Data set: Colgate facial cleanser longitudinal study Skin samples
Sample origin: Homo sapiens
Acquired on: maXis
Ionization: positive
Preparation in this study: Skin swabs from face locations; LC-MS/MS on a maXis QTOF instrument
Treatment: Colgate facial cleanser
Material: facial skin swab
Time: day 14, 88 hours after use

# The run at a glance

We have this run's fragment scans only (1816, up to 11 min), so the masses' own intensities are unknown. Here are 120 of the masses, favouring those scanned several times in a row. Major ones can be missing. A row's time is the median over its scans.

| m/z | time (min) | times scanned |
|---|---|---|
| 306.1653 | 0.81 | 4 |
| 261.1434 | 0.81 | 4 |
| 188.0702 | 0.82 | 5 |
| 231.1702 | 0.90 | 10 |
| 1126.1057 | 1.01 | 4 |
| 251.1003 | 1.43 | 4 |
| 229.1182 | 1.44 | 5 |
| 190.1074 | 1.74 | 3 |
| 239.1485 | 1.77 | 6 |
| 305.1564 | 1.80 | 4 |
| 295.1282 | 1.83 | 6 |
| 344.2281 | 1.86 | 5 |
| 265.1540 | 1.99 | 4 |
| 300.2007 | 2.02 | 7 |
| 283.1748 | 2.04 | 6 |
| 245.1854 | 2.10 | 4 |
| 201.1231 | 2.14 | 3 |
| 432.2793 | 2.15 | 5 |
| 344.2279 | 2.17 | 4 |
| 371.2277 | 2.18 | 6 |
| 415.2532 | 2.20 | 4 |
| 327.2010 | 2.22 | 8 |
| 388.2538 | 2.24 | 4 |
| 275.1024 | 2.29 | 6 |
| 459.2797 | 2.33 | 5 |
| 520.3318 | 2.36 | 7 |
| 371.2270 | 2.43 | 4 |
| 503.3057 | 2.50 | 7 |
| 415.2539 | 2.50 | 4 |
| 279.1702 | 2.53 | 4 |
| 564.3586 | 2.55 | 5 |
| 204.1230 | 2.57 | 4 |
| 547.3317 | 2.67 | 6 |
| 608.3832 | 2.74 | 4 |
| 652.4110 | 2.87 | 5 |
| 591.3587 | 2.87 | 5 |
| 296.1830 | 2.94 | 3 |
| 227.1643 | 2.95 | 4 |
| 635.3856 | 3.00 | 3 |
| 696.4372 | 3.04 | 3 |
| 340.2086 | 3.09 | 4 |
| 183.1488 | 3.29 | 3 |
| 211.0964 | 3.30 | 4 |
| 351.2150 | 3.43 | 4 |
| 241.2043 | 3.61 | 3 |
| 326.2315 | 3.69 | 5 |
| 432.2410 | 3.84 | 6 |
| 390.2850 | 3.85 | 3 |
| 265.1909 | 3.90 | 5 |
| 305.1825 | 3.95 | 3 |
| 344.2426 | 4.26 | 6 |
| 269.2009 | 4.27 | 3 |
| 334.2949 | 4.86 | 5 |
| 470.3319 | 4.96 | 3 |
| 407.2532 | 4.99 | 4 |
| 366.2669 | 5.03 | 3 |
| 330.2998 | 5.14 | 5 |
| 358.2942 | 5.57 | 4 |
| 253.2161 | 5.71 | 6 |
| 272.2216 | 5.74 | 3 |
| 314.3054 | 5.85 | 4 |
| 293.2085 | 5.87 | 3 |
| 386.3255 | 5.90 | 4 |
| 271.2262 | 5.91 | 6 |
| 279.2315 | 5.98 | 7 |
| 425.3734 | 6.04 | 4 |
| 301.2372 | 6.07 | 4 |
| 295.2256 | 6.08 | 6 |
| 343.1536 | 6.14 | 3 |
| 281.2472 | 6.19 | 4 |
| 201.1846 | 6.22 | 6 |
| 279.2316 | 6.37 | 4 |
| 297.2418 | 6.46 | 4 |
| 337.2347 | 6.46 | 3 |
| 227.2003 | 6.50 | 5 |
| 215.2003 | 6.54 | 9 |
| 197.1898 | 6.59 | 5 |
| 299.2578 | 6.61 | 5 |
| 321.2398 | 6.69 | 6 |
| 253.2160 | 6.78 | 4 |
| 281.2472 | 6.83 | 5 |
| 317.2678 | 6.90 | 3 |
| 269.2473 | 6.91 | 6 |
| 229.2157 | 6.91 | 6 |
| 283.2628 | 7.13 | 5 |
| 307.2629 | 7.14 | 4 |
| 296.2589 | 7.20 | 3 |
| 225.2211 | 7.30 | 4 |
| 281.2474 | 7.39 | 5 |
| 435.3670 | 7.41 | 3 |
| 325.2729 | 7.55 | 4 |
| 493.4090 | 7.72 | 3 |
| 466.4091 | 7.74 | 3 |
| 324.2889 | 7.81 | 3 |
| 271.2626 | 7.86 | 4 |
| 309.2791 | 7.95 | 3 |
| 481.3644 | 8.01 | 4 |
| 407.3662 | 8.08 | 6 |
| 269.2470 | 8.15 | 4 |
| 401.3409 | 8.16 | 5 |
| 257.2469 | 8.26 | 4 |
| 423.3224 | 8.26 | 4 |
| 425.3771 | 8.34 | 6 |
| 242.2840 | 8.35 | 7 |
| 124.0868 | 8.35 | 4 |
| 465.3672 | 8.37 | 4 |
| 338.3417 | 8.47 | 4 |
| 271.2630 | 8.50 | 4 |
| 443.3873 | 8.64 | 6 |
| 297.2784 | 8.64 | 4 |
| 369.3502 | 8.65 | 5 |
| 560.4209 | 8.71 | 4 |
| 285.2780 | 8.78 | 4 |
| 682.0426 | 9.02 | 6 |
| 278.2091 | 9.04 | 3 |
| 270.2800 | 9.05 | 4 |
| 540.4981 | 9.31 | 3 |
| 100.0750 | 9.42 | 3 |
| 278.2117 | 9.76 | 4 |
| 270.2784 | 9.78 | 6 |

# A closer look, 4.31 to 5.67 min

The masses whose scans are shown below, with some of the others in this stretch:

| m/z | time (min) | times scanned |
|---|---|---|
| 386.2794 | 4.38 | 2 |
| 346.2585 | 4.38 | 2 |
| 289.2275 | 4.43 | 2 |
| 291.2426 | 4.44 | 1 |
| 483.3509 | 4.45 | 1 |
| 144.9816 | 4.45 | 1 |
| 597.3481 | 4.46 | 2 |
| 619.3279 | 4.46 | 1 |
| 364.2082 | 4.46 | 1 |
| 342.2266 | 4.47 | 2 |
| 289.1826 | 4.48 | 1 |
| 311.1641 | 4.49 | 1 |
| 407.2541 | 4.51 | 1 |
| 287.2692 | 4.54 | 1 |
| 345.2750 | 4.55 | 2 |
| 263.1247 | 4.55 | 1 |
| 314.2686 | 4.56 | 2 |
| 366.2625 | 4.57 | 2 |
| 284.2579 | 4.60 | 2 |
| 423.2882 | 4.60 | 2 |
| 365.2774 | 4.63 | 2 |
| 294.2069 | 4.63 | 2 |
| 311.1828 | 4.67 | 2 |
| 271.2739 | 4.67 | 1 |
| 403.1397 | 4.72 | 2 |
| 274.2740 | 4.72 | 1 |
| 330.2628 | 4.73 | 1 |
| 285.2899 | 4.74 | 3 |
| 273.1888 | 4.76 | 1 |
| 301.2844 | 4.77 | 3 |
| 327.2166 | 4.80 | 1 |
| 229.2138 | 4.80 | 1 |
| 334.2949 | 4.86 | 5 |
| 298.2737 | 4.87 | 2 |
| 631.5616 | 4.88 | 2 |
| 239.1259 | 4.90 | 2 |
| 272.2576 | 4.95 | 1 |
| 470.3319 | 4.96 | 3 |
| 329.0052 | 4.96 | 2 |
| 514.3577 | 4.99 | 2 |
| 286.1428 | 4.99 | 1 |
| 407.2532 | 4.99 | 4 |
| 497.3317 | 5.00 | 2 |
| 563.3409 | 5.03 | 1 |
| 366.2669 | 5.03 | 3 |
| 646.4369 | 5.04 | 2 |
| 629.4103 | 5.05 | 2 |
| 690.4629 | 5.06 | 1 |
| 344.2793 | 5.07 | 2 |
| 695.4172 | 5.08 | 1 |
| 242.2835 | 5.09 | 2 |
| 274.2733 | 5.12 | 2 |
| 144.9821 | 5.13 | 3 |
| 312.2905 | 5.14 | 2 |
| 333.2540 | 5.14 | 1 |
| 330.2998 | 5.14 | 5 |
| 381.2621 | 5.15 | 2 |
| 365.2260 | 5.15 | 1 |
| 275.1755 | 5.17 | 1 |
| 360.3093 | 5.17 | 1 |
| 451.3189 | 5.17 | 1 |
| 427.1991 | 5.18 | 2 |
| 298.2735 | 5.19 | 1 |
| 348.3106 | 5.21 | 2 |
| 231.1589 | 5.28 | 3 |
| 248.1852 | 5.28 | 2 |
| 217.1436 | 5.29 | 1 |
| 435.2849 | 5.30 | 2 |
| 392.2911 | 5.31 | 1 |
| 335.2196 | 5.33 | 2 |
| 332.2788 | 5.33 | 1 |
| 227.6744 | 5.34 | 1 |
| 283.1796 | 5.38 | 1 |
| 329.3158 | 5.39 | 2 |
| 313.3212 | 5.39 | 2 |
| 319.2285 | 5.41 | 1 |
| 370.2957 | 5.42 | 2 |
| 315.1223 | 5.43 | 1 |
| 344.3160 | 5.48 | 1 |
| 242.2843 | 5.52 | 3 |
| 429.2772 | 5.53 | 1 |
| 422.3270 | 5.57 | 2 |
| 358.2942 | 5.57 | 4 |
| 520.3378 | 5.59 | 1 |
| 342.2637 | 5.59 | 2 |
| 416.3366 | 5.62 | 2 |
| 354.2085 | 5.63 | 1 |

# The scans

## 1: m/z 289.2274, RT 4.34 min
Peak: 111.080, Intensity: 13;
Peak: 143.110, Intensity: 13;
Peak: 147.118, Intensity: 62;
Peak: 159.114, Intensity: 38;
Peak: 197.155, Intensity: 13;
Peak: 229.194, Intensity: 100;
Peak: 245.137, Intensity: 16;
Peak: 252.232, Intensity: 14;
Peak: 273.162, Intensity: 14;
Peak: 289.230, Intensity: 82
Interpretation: By mass alone: 147.118 C11H15+. Formula: undetermined. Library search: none.

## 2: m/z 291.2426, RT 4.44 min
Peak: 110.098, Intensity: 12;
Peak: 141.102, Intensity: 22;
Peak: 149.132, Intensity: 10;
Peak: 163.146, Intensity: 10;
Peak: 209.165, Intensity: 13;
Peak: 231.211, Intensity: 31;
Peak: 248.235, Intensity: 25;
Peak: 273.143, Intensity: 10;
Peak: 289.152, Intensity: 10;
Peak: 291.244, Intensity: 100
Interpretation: Best ion formula, uncertain: C18H31N2O+.

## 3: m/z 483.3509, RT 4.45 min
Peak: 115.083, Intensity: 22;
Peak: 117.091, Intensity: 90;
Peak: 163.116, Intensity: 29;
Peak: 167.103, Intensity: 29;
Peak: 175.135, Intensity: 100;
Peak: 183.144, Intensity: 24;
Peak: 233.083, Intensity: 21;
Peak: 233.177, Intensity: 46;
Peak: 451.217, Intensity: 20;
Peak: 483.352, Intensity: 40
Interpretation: Ion formula C24H51O9+; adduct and structure open. A better scan would help confirm this. Much of the strong signal is not assigned to this ion.

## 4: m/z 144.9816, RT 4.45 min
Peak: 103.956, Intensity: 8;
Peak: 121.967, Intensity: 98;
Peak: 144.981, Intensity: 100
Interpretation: Best ion formula, uncertain: C2H7ClO3P+. A better scan would help confirm this.

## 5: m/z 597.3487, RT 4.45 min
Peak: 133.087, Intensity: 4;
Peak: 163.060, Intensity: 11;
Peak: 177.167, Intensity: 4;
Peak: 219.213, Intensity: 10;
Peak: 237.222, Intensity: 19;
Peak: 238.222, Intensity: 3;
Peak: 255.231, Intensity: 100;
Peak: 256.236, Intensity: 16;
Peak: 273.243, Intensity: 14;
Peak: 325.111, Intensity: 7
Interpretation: Likely formula C28H52O13 ([M+H]+, ion C28H53O13+).
Assigned peaks:
- 163.060: C6H11O5+
- 237.222: C16H29O+
- 255.231: C16H31O2+
- 273.243: C16H33O3+
- 325.111: C12H21O10+

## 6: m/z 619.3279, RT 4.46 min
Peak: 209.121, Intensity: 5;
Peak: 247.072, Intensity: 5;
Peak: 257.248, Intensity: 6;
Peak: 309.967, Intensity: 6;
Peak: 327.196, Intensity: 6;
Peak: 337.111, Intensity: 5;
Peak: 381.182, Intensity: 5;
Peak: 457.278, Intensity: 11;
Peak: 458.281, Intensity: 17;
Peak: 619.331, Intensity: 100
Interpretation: Appears at about the same time as scan 5, and together they fit one molecule, C28H52O13, as [M+H]+ there and [M+Na]+ here. So this ion is probably C28H52NaO13+.
Assigned peaks:
- 257.248: C16H33O2+
- 327.196: C21H27O3+
- 619.331: precursor

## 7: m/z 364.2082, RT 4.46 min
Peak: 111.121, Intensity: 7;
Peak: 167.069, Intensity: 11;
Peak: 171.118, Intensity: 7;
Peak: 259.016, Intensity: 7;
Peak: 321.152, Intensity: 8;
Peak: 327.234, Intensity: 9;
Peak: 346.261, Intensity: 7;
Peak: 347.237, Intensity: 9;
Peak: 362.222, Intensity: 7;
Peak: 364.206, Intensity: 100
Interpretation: Ion formula C18H31NNaO5+; adduct and structure open. This ion alone may not settle the call.

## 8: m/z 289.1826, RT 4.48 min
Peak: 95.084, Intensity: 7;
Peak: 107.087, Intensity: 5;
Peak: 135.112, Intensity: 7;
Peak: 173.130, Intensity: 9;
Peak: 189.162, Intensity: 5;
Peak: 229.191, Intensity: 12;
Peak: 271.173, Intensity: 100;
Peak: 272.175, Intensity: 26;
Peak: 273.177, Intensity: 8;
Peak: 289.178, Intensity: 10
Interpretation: Best ion formula, uncertain: C15H29O3S+. A better scan would help confirm this.
Structure candidates for C15H28O3S [M+H]+, most likely first:
- CCCCCCCC1(O)CC2CCCC(C1)S2(=O)=O (0.13)
- CCCCCCCCC1(O)CC2CCC(C1)S2(=O)=O (0.10)
- CC(C)CSCC(O)C1CCOC2(CCOCC2)C1 (0.03)
- none of these (0.74)
Assigned peaks:
- 95.084: C7H11+
- 107.087: C8H11+
- 189.162: C14H21+
- 271.173: C15H27O2S+

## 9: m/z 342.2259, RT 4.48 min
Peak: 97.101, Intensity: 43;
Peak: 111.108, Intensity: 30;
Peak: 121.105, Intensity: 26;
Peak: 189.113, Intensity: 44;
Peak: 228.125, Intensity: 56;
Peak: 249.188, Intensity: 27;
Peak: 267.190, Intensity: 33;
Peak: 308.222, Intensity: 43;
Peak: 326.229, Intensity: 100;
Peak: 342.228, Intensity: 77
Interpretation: Best ion formula, uncertain: C18H32NO5+. A better scan would help confirm this. Much of the strong signal is not assigned to this ion.

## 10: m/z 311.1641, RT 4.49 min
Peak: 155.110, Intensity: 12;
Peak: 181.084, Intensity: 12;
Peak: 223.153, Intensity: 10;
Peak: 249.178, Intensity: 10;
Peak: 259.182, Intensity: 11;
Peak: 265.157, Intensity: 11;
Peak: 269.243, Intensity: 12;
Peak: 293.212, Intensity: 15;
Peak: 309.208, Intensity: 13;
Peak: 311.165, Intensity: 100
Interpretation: Best ion formula, uncertain: C20H23O3+.

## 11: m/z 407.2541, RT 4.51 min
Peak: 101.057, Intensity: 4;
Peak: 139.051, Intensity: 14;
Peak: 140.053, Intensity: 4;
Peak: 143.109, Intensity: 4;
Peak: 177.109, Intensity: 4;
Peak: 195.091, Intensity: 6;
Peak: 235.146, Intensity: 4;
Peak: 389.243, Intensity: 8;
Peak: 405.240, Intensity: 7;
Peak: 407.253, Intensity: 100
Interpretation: Mass differences fit H2O to 389.243. Formula: undetermined. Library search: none.

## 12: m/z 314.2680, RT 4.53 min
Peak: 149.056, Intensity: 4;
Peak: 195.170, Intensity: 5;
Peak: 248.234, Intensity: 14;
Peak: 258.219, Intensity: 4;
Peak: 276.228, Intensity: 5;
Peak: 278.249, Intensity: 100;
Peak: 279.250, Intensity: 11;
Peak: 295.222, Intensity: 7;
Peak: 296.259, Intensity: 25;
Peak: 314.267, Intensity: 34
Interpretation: Ion formula C18H36NO3+; adduct and structure open. A better scan would help confirm this.
Assigned peaks:
- 278.249: C18H32NO+
- 296.259: C18H34NO2+
- 314.267: precursor

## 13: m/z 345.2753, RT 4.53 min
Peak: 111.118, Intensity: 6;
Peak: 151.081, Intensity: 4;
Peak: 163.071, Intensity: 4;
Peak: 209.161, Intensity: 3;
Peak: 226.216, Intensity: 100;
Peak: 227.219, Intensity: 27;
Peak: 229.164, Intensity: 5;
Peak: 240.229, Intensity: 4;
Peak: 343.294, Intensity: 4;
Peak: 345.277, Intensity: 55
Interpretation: [M+H]+ of C18H36N2O4; a weak lead is CCCCCCCCCCCC(=O)NCCN(CCO)CC(=O)O or something close to it. A better scan would help confirm this.
Assigned peaks:
- 226.216: C14H28NO+
- 345.277: precursor

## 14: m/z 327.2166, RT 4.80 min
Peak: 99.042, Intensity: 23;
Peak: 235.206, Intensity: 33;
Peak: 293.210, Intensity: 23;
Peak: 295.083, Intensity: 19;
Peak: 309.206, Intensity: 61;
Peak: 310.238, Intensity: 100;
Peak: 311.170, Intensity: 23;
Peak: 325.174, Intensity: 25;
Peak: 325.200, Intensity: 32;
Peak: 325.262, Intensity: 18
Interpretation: Best ion formula, uncertain: C18H31O5+. A better scan would help confirm this. Much of the strong signal is not assigned to this ion.

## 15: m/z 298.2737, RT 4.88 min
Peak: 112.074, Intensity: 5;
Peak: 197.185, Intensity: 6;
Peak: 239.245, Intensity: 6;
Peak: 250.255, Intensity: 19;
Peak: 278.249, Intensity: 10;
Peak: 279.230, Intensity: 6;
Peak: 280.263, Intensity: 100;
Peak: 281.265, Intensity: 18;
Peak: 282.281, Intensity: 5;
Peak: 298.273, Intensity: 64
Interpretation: Likely formula C18H35NO2 ([M+H]+, ion C18H36NO2+).
Assigned peaks:
- 280.263: C18H34NO+
- 298.273: precursor

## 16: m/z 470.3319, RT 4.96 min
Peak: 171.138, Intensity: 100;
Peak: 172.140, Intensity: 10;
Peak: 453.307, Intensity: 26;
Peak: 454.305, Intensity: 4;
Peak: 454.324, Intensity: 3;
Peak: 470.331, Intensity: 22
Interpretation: Likely formula C22H44O9 ([M+NH4]+, ion C22H48NO9+). Class: Fatty Acyls.
Structure candidates for C22H44O9 [M+NH4]+, most likely first:
- CCCCCCCC(=O)OCCOCCOCCOCCOCCOCCOCCO (0.49)
- CCCCC(CC)C(=O)OCCOCCOCCOCCOCCOCCOCCO (0.25)
- none of these (0.26)
Assigned peaks:
- 171.138: C10H19O2+
- 453.307: C22H45O9+
- 470.331: precursor

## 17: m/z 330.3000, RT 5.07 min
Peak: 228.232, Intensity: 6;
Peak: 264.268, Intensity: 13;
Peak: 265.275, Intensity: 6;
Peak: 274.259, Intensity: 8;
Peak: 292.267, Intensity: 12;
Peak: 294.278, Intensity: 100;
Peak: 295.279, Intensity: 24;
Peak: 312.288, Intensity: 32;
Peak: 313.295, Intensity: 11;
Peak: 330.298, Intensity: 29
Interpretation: Likely formula C19H39NO3 ([M+H]+, ion C19H40NO3+).
Assigned peaks:
- 228.232: C14H30NO+
- 264.268: C18H34N+
- 294.278: C19H36NO+
- 312.288: C19H38NO2+
- 330.298: precursor

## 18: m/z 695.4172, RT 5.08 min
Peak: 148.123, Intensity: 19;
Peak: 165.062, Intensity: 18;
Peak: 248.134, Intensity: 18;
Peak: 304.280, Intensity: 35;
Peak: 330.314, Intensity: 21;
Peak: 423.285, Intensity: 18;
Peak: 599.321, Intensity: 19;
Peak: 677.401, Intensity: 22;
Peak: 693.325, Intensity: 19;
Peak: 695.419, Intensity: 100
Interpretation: Best ion formula, uncertain: C32H64NaO14+. This ion alone may not settle the call.

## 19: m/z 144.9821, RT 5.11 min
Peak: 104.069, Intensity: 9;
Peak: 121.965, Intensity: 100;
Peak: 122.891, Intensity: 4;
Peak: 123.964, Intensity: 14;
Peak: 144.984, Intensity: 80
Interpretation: Best ion formula, uncertain: C5H2N2NaS+. A better scan would help confirm this. Much of the strong signal is not assigned to this ion.

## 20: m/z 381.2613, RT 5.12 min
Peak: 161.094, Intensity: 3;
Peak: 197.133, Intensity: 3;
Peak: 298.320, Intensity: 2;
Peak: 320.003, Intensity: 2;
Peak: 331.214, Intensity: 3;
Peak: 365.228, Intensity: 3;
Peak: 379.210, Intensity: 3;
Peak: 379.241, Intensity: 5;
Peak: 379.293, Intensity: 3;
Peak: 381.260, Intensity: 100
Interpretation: Best ion formula, uncertain: C22H37O5+. A better scan would help confirm this.

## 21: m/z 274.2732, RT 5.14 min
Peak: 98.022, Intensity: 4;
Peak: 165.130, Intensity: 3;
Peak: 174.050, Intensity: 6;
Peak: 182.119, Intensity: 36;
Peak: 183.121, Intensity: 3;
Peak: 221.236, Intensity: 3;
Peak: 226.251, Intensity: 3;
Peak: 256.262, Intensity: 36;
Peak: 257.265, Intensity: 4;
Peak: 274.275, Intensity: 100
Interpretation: Likely formula C16H35NO2 ([M+H]+, ion C16H36NO2+).

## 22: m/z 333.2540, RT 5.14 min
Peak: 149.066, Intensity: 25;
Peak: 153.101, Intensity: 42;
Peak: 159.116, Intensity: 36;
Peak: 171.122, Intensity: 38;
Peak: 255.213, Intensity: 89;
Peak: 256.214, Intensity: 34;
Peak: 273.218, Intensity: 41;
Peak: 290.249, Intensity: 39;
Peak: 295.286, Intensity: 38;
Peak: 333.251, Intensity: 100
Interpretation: Best ion formula, uncertain: C20H33N2O2+. A better scan would help confirm this. Much of the strong signal is not assigned to this ion.

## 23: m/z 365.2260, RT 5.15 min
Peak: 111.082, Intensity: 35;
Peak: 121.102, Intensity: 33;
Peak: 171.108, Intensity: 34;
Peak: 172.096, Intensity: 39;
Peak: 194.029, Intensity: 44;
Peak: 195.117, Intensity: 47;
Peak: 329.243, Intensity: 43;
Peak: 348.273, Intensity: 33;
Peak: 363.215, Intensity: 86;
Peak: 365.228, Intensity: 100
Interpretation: Best ion formula, uncertain: C19H34NaO5+. This ion alone may not settle the call.

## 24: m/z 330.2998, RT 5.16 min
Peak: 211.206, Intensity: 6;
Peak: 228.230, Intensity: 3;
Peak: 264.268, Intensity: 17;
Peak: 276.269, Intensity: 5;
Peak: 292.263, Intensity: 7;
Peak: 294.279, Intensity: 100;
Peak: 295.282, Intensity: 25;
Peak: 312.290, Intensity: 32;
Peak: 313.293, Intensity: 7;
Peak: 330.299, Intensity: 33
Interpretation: Ion formula C19H40NO3+; adduct and structure open.
Assigned peaks:
- 211.206: C14H27O+
- 264.268: C18H34N+
- 276.269: C19H34N+
- 294.279: C19H36NO+
- 312.290: C19H38NO2+
- 330.299: precursor

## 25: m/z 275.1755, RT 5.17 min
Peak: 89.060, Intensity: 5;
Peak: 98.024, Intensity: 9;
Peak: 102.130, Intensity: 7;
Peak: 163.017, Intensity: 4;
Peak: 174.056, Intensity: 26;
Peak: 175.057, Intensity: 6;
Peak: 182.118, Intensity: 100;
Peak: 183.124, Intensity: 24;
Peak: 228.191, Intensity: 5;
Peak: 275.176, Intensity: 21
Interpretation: Likely formula C16H22N2O2 ([M+H]+, ion C16H23N2O2+). Class: Benzene and substituted derivatives. A better scan would help confirm this.
Assigned peaks:
- 98.024: C4H4NO2+
- 174.056: C10H8NO2+
- 182.118: C10H16NO2+
- 275.176: precursor

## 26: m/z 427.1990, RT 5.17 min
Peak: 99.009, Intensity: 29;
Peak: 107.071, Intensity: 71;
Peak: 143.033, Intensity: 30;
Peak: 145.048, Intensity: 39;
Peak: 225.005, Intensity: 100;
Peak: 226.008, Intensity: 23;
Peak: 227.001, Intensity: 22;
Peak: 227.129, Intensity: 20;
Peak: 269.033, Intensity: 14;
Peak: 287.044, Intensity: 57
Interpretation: Likely formula C18H34O9S ([M+H]+, ion C18H35O9S+). Class: Fatty Acyls.
Structure candidates for C18H34O9S [M+H]+, most likely first:
- CCCCCCCCCCOCCOCCOC(=O)CC(C(=O)O)S(=O)(=O)O (in silico) (0.09)
- CCCCCCCCCCOCCOCCOC(=O)C(CC(=O)O)S(=O)(=O)O (in silico) (0.09)
- none of these (0.82)
Assigned peaks:
- 99.009: C4H3O3+
- 107.071: C4H11O3+
- 143.033: C6H7O4+
- 145.048: C6H9O4+
- 225.005: C6H9O7S+
- 227.001: C9H7O5S+
- 227.129: C12H19O4+
- 269.033: C8H13O8S+
- 287.044: C8H15O9S+

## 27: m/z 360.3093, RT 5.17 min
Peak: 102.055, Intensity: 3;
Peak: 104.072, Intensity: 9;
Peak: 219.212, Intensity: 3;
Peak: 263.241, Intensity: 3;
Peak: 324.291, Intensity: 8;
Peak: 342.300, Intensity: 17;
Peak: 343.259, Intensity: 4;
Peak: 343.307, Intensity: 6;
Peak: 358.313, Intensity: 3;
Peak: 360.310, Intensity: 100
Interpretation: Best ion formula, uncertain: C20H42NO4+.
Assigned peaks:
- 102.055: C4H8NO2+
- 104.072: C4H10NO2+
- 324.291: C20H38NO2+
- 342.300: C20H40NO3+
- 360.310: precursor

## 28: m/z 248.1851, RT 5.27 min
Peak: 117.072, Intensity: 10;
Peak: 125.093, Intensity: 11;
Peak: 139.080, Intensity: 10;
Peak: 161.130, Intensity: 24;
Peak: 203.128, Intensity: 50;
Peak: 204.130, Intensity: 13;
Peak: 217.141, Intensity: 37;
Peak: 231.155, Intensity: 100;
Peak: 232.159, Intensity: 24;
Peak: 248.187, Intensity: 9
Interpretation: Ion formula C12H26NO4+; adduct and structure open. This ion alone may not settle the call.

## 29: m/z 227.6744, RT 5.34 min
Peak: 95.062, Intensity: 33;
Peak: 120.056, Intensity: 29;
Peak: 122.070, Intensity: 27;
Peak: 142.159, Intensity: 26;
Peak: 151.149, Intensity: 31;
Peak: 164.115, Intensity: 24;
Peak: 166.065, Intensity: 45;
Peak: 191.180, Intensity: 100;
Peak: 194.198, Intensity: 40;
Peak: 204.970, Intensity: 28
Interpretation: Formula: undetermined. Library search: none.

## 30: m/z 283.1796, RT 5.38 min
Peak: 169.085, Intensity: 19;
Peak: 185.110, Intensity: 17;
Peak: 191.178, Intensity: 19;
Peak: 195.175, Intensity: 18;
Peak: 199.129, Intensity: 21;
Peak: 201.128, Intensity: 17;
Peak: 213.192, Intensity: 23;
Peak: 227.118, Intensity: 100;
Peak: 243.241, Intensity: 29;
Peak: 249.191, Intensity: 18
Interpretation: Mass differences fit H2S to 249.191, C4H8 to 227.118. Tentative formulas, best first: C18H23N2O+, score 0.39. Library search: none.

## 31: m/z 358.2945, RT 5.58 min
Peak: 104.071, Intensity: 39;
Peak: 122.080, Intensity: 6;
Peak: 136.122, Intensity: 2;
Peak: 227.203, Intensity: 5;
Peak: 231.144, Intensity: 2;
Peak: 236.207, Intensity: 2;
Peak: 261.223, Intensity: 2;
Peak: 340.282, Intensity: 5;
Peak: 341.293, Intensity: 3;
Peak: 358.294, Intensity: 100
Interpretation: Ion formula C20H40NO4+; adduct and structure open.
Assigned peaks:
- 104.071: C4H10NO2+
- 122.080: C4H12NO3+
- 261.223: C18H29O+
- 340.282: C20H38NO3+
- 358.294: precursor

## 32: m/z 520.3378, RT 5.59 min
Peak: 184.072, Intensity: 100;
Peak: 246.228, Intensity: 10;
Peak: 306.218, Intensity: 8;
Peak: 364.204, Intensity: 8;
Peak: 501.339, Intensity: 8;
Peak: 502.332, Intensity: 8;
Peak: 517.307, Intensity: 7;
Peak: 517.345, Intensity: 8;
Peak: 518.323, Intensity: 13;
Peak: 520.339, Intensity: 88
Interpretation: A weak lead: LPC 18:2, C26H50NO7P, [M+H]+.
Assigned peaks:
- 184.072: C5H15NO4P+
- 306.218: C15H33NO3P+
- 502.332: C26H49NO6P+
- 520.339: precursor

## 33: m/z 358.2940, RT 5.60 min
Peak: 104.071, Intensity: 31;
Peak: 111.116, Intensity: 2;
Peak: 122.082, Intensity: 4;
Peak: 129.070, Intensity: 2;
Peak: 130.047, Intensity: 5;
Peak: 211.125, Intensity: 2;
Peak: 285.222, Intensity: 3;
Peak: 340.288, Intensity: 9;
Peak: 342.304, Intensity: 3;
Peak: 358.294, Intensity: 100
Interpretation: Best ion formula, uncertain: C20H40NO4+.
Assigned peaks:
- 104.071: C4H10NO2+
- 111.116: C8H15+
- 122.082: C4H12NO3+
- 129.070: C10H9+
- 358.294: precursor

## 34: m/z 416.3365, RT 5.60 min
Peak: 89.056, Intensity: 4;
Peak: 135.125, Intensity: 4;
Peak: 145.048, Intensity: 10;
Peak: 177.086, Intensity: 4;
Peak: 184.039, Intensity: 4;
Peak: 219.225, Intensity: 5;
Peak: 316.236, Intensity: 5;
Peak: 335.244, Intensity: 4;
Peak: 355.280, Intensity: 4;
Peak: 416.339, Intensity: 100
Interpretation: Best ion formula, uncertain: C23H46NO5+. A better scan would help confirm this.

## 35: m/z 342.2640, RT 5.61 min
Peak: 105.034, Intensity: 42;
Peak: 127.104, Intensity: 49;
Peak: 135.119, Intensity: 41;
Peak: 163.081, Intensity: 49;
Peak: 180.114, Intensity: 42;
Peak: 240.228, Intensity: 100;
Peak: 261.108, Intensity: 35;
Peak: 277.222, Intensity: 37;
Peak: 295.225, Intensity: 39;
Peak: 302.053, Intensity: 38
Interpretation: Ion formula C19H36NO4+; adduct and structure open. A better scan would help confirm this.

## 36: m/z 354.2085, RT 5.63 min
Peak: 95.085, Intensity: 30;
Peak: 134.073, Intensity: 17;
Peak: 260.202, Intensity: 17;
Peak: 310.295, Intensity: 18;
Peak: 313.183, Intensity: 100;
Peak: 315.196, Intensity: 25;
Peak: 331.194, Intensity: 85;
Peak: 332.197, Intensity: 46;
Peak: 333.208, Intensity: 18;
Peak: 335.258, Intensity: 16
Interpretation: By mass alone: 95.085 C7H11+. Formula: undetermined. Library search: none.

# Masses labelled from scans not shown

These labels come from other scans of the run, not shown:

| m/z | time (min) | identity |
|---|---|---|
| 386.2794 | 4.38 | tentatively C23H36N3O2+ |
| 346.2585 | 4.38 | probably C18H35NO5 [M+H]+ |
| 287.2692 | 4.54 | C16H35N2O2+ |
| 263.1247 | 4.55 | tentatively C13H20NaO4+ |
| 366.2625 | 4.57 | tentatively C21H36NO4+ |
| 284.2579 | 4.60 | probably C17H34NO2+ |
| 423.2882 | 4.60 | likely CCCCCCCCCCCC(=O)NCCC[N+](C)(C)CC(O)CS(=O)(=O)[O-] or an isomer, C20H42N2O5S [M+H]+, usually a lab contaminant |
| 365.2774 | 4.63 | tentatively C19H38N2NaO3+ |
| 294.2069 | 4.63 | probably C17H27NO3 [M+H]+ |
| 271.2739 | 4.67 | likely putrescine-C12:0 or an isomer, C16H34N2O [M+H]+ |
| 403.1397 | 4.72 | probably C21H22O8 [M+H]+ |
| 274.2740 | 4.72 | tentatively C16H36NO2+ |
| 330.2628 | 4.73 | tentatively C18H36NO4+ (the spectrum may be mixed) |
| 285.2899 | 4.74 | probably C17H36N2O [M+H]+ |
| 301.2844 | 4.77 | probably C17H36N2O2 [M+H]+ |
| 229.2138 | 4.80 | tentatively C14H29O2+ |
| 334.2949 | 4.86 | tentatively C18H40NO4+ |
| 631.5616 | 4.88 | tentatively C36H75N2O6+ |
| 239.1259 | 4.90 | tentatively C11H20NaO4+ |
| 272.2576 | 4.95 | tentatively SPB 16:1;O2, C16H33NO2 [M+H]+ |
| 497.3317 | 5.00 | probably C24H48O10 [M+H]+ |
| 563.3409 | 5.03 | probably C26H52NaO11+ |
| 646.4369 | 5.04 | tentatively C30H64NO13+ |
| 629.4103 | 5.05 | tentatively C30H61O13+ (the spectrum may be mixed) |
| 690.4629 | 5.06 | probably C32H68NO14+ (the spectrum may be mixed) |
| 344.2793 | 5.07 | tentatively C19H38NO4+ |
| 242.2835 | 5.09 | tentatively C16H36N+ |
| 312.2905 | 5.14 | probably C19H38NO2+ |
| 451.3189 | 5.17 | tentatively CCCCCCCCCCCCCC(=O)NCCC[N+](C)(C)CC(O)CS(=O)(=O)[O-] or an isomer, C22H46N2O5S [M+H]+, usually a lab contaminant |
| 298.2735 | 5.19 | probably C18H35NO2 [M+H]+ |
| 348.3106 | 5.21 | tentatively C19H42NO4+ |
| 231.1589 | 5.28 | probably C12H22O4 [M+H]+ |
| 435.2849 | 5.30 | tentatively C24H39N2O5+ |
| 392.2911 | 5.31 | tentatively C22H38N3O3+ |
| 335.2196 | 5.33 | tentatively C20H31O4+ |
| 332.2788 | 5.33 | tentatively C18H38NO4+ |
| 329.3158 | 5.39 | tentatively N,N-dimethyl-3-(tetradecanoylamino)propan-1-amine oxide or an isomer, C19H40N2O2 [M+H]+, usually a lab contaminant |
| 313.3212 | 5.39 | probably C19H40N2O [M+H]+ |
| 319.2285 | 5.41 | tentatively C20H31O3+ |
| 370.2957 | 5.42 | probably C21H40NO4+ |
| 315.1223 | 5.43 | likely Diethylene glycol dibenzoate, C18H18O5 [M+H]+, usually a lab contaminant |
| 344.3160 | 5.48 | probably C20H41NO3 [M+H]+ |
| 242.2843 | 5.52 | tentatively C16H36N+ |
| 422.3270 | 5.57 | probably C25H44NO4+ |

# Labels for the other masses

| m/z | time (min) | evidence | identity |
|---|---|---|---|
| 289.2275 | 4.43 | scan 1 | unknown |
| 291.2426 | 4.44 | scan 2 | tentatively C18H31N2O+ |
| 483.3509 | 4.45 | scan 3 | probably C24H51O9+ (the spectrum may be mixed) |
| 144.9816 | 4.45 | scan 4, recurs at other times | tentatively C2H7ClO3P+ (perhaps background, or a peak's tail) |
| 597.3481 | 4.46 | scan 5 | probably C28H52O13 [M+H]+ |
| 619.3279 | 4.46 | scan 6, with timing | probably [M+Na]+ of the molecule that gives 597.3481 (C28H52O13) |
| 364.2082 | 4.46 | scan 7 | probably C18H31NNaO5+ |
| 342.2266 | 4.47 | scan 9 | tentatively C18H32NO5+ (the spectrum may be mixed) |
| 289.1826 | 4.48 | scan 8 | tentatively C15H29O3S+ |
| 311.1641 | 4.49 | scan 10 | tentatively C20H23O3+ |
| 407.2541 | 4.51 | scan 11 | unknown |
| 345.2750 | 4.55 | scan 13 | tentatively CCCCCCCCCCCC(=O)NCCN(CCO)CC(=O)O or an isomer, C18H36N2O4 [M+H]+, usually a lab contaminant |
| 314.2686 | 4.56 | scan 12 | probably C18H36NO3+ |
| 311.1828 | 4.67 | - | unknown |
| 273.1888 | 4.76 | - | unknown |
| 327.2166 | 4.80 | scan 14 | tentatively C18H31O5+ (the spectrum may be mixed) |
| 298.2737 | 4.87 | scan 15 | probably C18H35NO2 [M+H]+ |
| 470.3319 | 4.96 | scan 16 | probably C22H44O9 [M+NH4]+ |
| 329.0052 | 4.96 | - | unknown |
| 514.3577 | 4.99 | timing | probably [M+NH4]+ of the molecule that gives 497.3317 (C24H48O10) |
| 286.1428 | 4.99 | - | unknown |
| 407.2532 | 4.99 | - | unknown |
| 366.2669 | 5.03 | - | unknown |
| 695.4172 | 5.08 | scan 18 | tentatively C32H64NaO14+ |
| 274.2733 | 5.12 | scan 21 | probably C16H35NO2 [M+H]+ |
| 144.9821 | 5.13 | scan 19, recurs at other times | tentatively C5H2N2NaS+ (the spectrum may be mixed) (perhaps background, or a peak's tail) |
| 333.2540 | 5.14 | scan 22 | tentatively C20H33N2O2+ (the spectrum may be mixed) |
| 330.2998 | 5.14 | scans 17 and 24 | probably C19H39NO3 [M+H]+ |
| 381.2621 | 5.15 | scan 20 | tentatively C22H37O5+ |
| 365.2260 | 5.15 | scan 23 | tentatively C19H34NaO5+ |
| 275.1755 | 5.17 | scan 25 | probably C16H22N2O2 [M+H]+ |
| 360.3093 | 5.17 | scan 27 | tentatively C20H42NO4+ |
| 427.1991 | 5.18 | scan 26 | probably C18H34O9S [M+H]+, in a PEG-type series, so probably a contaminant |
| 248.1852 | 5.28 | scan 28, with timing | probably [M+NH4]+ of the molecule that gives 231.1589 (C12H22O4) |
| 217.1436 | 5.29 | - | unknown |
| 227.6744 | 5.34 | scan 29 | unknown |
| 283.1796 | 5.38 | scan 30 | unknown |
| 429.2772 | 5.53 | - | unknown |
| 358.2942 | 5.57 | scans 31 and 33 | C20H40NO4+ |
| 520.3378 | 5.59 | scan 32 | tentatively LPC 18:2, C26H50NO7P [M+H]+ |
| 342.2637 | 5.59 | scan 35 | probably C19H36NO4+ |
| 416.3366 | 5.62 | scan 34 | tentatively C23H46NO5+ |
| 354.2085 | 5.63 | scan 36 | unknown |

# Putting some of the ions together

- At 4.46 min, 2 masses probably come from one molecule, C28H52O13: 597.3481 [M+H]+ and 619.3279 [M+Na]+.
- At 5.00 min, 2 masses probably come from one molecule, C24H48O10: 497.3317 [M+H]+ and 514.3577 [M+NH4]+.
- At 5.28 min, 2 masses probably come from one molecule, C12H22O4: 231.1589 [M+H]+ and 248.1852 [M+NH4]+.